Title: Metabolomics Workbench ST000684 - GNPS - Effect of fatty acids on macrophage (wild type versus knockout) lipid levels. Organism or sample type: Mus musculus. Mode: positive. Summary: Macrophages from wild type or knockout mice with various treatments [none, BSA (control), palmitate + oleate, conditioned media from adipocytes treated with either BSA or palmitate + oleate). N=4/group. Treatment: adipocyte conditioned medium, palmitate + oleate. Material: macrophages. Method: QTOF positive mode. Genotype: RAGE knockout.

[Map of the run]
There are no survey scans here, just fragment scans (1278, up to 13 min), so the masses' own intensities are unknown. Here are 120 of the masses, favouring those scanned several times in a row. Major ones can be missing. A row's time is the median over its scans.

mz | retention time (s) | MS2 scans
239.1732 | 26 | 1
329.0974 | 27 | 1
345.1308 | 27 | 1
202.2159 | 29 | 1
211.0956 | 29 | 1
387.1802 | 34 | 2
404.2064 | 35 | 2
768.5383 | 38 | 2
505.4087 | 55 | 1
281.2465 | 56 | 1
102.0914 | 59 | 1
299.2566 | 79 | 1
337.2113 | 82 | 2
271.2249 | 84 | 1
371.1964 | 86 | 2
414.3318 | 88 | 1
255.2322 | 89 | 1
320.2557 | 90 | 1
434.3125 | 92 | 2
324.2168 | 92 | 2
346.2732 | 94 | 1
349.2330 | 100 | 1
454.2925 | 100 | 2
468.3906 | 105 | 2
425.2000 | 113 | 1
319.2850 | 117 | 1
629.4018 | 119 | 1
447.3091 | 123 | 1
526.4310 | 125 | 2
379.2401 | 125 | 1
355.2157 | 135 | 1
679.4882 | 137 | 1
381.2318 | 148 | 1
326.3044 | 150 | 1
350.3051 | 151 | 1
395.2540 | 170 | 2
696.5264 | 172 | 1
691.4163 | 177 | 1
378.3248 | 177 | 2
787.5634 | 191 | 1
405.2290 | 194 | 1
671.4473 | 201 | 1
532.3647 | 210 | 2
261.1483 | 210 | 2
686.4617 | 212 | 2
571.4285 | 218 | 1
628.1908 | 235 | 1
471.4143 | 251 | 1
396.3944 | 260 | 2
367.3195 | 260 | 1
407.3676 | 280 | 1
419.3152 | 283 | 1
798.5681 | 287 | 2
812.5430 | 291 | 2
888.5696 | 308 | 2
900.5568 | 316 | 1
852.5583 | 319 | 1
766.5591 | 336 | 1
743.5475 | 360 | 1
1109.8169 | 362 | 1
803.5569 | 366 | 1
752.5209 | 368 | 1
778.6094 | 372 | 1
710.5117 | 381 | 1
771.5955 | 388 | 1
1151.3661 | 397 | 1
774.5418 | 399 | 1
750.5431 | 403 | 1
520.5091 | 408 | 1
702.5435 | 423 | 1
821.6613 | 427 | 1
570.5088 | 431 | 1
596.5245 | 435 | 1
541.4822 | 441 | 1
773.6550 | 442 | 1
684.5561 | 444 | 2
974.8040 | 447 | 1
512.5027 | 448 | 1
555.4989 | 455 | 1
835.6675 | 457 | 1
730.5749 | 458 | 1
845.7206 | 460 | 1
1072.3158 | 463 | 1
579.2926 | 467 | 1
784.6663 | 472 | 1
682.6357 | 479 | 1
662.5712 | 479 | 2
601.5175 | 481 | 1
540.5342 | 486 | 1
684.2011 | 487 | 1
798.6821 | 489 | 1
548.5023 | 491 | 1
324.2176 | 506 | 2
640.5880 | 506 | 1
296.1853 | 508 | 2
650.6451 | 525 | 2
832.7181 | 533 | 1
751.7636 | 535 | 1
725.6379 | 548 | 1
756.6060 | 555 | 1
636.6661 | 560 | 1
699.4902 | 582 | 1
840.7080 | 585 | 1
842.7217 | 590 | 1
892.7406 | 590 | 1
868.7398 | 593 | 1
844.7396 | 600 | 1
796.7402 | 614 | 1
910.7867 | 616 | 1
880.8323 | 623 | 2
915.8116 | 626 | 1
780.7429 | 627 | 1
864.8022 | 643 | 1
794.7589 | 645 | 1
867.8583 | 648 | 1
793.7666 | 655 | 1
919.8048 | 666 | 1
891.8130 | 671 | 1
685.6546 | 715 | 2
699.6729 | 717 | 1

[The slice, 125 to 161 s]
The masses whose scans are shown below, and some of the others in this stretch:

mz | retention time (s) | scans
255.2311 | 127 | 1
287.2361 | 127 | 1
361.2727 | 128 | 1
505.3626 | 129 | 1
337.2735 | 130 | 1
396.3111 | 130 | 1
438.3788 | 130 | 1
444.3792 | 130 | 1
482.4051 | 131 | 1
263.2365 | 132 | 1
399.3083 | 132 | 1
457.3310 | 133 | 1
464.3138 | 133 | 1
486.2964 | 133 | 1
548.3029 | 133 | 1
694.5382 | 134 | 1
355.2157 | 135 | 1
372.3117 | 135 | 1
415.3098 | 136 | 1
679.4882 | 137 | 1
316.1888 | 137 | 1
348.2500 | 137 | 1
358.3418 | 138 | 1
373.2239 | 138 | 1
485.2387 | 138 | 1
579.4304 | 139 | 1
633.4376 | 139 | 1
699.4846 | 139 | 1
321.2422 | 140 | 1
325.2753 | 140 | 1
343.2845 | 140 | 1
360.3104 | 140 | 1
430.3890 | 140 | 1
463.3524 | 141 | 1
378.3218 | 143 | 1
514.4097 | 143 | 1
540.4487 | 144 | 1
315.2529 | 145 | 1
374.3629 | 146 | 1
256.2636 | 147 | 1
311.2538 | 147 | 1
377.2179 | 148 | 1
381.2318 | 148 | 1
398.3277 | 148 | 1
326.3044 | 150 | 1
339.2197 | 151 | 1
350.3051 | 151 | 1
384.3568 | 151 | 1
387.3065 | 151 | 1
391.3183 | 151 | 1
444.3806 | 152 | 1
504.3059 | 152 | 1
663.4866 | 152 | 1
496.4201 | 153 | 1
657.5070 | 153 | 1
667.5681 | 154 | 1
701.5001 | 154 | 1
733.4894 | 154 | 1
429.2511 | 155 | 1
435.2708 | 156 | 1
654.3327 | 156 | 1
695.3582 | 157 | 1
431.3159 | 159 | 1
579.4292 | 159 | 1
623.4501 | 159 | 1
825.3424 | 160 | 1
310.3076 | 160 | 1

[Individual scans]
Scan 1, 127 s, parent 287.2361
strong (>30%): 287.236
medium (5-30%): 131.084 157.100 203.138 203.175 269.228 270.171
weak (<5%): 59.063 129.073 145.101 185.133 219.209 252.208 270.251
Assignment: Tentative composition C20H31O+. May be an in-source fragment.

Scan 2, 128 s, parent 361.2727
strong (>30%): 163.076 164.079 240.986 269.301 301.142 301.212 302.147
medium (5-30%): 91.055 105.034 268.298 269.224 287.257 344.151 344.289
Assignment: Tentative composition C23H37O3+. A better scan would help confirm this.

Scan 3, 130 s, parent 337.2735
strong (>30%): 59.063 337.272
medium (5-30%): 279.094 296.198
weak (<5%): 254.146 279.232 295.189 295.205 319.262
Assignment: Tentative composition C21H37O3+.

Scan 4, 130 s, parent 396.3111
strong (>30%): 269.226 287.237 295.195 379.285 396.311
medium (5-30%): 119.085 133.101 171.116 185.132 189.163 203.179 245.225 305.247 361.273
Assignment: Precursor loses NH3 to 379.285, H2O + NH3 to 361.273, C3H9NO2 to 305.247. A weak lead: MG 20:4, C23H38O4, [M+NH4]+. Confidence 0.65.

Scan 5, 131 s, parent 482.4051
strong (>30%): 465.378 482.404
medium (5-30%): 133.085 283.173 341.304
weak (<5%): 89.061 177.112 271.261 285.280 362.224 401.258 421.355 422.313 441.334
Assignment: Precursor loses NH3 to 465.378. C25H56NO7+; most likely C25H52O7 as [M+NH4]+. No structure assigned. A better scan would help confirm this. Confidence 0.88.
Chance of each structure for C25H52O7 [M+NH4]+: CCCCCCCCCCCCCOCCOCCOCCOCCOCCOCCO (0.20); CCCCCCCCCCCC(C)OCCOCCOCCOCCOCCOCCO (in silico) (0.09); something else (0.71)

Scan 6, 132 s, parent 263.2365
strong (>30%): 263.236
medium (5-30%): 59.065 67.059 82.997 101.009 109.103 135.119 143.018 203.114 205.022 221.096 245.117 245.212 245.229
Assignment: Ion formula C18H31O+; adduct and structure open. A better scan would help confirm this.

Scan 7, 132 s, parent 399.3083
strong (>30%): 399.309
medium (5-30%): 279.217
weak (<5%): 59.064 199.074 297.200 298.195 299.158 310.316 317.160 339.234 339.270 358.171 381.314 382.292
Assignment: Tentative composition C21H44NaO5+. Another ion of the same compound would help confirm this.

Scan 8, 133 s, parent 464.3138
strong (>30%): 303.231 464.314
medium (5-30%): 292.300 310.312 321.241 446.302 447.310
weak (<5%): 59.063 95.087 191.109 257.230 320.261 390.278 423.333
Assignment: Precursor loses H2O to 446.302. A weak lead: LPE O-18:2, C23H46NO6P, [M+H]+. Confidence 0.53.

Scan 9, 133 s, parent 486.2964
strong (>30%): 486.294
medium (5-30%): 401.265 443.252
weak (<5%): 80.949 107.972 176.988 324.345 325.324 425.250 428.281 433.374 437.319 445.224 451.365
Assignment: Elutes with scan 8, and the two masses fit one molecule, C23H46NO6P, as [M+H]+ there and [M+Na]+ here. Probably LPE O-18:2, C23H46NO6P, as [M+Na]+. A better scan would help confirm this. Confidence 0.83.

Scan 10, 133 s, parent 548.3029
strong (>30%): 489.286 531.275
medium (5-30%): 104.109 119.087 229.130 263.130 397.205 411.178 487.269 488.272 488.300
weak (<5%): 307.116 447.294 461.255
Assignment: Precursor loses NH3 to 531.275. No formula scored well. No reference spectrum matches.

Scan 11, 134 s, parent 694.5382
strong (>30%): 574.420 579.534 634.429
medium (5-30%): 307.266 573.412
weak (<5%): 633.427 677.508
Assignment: Tentative composition C37H77NO8P+.

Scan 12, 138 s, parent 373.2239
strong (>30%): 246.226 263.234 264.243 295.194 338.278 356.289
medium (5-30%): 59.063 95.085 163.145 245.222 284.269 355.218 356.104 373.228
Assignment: Fragments with one fitting formula: 95.085 C7H11+. No formula scored well. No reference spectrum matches.

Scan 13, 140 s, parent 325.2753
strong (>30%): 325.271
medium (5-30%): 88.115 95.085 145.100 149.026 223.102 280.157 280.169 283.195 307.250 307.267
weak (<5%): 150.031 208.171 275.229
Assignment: Fragments with one fitting formula: 95.085 C7H11+. No formula scored well. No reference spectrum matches.

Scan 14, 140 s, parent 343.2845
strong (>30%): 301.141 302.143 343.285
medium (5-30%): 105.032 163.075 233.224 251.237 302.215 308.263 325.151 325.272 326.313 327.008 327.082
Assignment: Tentative composition C20H39O4+.

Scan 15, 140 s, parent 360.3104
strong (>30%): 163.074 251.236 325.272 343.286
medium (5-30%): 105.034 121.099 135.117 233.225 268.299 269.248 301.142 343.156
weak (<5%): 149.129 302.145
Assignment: Precursor loses H2O + NH3 to 325.272. Tentative composition C20H42NO4+. Another ion of the same compound would help confirm this. Confidence 0.68.

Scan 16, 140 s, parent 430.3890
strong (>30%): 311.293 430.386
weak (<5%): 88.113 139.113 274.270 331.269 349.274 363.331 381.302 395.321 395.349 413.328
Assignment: Tentative formulas, best first: C25H52NO4+, score 0.24. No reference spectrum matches.

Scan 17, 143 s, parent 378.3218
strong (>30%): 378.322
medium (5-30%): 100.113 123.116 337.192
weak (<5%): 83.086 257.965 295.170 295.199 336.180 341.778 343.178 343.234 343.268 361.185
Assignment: Tentative composition C20H44NO5+. Another ion of the same compound would help confirm this.

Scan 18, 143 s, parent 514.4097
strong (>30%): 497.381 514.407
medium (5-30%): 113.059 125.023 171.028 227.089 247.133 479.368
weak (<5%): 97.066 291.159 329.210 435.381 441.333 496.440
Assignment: Precursor loses NH3 to 497.381. C29H56NO6+; most likely C29H52O6 as [M+NH4]+. No structure assigned. Confidence 0.84.

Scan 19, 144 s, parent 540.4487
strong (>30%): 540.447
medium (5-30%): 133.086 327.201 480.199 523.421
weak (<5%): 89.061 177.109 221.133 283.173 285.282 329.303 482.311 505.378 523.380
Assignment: Precursor loses NH3 to 523.421. [M+NH4]+ of C28H58O8; a weak lead is CCCCCCCCCCCCCCOCCOCCOCCOCCOCCOCCOCCO or something close to it. A better scan would help confirm this. Confidence 0.55.

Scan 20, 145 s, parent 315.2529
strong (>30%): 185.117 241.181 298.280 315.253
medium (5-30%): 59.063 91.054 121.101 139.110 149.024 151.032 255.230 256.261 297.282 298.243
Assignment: Precursor loses C2H4O2 to 255.230. [M+H]+ of C18H34O4; a weak lead is Dibutyl sebacate, CCCCOC(=O)CCCCCCCCC(=O)OCCCC or something close to it.

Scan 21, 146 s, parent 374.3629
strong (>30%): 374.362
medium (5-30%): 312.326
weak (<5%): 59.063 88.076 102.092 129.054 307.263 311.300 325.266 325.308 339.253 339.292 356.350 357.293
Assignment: Tentative formulas, best first: C22H48NO3+, score 0.89. The first would be C22H47NO3 as [M+H]+. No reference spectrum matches.

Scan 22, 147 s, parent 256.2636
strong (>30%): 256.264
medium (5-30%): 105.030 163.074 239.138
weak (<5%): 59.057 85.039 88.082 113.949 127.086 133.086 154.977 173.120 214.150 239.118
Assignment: Tentative composition C16H34NO+.

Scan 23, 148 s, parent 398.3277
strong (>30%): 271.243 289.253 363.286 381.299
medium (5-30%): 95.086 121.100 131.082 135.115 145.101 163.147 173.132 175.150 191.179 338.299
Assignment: Precursor loses NH3 to 381.299. Fragments with one fitting formula: 173.132 C13H17+, 145.101 C11H13+, 121.100 C9H13+, 95.086 C7H11+. No formula scored well. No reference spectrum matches.

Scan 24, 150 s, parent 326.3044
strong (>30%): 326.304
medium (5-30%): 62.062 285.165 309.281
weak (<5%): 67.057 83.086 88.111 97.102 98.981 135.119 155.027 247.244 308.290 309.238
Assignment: Tentative composition C20H40NO2+.

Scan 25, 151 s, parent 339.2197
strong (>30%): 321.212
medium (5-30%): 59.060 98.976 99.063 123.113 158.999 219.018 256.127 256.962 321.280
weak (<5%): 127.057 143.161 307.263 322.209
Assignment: Fragments with one fitting formula: 59.060 C2H7N2+. Tentative formulas, best first: C17H31N4OS+, score 0.14. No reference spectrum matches.

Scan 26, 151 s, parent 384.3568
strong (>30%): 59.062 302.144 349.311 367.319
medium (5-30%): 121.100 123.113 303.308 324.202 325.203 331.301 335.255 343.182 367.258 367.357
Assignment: Tentative composition C22H46N3O2+. A better scan would help confirm this.

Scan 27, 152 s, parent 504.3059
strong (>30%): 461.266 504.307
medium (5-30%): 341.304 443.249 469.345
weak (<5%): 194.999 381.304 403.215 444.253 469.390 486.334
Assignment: Ion formula C23H48NNaO7P+; adduct and structure open. A better scan would help confirm this.

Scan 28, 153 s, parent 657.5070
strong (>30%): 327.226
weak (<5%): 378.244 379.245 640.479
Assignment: No formula scored well. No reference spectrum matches.

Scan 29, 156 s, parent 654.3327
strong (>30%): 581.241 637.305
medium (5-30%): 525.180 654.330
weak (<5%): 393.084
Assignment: Precursor loses NH3 to 637.305. Tentatively CC(C)(C)c1ccc(OP2(=O)OCC3(CO2)COP(=O)(Oc2ccc(C(C)(C)C)cc2C(C)(C)C)OC3)c(C(C)(C)C)c1 (C33H50O8P2, [M+NH4]+). Confidence 0.63.
Chance of each structure for C33H50O8P2 [M+NH4]+: CC(C)(C)c1ccc(OP2(=O)OCC3(CO2)COP(=O)(Oc2ccc(C(C)(C)C)cc2C(C)(C)C)OC3)c(C(C)(C)C)c1 (0.63); something else (0.37)

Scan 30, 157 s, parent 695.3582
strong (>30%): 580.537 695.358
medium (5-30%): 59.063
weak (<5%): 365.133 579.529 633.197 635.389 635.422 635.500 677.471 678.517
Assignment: Tentative composition C35H57N2O8P2+. Another ion of the same compound would help confirm this.

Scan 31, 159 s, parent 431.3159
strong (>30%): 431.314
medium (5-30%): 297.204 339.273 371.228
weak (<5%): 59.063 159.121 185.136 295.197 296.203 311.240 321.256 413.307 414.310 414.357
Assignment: Tentative composition C27H43O4+.

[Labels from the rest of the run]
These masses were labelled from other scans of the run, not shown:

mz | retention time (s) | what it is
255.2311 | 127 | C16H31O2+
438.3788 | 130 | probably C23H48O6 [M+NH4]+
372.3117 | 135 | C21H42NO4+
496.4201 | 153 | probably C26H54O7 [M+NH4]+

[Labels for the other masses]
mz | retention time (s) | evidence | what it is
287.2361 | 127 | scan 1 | tentatively C20H31O+
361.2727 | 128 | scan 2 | tentatively C23H37O3+
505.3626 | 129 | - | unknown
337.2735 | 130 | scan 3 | tentatively C21H37O3+
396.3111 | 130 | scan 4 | tentatively MG 20:4, C23H38O4 [M+NH4]+
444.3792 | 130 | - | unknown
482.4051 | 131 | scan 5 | probably C25H52O7 [M+NH4]+
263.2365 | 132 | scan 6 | probably C18H31O+
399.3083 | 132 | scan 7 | tentatively C21H44NaO5+
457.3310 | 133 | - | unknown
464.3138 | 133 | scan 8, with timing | probably [M+H]+ of the molecule that gives 486.2964 (likely LPE O-18:2)
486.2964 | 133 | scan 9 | likely LPE O-18:2, C23H46NO6P [M+Na]+
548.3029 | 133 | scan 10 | unknown
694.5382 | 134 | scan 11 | tentatively C37H77NO8P+
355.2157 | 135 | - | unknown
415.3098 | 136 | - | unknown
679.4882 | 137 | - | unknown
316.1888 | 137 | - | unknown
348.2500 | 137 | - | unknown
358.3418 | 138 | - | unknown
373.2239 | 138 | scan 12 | unknown
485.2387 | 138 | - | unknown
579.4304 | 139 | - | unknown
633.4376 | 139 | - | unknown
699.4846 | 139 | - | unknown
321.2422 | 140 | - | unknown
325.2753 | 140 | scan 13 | unknown
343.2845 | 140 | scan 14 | tentatively C20H39O4+
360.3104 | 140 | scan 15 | tentatively C20H42NO4+
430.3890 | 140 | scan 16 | unknown
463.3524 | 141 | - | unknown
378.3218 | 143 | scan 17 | tentatively C20H44NO5+
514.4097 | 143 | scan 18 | probably C29H52O6 [M+NH4]+
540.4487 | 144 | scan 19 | tentatively CCCCCCCCCCCCCCOCCOCCOCCOCCOCCOCCOCCO or an isomer, C28H58O8 [M+NH4]+, usually a lab contaminant
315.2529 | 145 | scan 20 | tentatively Dibutyl sebacate or an isomer, C18H34O4 [M+H]+, usually a lab contaminant
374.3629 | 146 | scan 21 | unknown
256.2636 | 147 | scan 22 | tentatively C16H34NO+
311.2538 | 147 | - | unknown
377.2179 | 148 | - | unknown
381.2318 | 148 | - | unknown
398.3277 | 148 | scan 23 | unknown
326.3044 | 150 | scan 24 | tentatively C20H40NO2+
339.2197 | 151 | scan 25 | unknown
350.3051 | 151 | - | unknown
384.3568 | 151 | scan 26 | tentatively C22H46N3O2+
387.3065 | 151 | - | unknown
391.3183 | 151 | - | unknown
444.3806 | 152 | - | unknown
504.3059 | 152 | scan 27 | probably C23H48NNaO7P+
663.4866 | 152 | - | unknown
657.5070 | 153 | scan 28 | unknown
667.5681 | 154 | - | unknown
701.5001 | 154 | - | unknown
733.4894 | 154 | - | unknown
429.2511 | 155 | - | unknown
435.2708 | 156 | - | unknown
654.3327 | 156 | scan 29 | tentatively CC(C)(C)c1ccc(OP2(=O)OCC3(CO2)COP(=O)(Oc2ccc(C(C)(C)C)cc2C(C)(C)C)OC3)c(C(C)(C)C)c1, C33H50O8P2 [M+NH4]+, usually a lab contaminant
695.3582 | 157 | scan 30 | tentatively C35H57N2O8P2+
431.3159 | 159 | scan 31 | tentatively C27H43O4+
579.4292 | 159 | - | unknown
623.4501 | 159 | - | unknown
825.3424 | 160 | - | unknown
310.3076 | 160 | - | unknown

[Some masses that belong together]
- At 133 s, 2 masses probably come from one molecule, likely LPE O-18:2 (C23H46NO6P): 486.2964 [M+Na]+ and 464.3138 [M+H]+.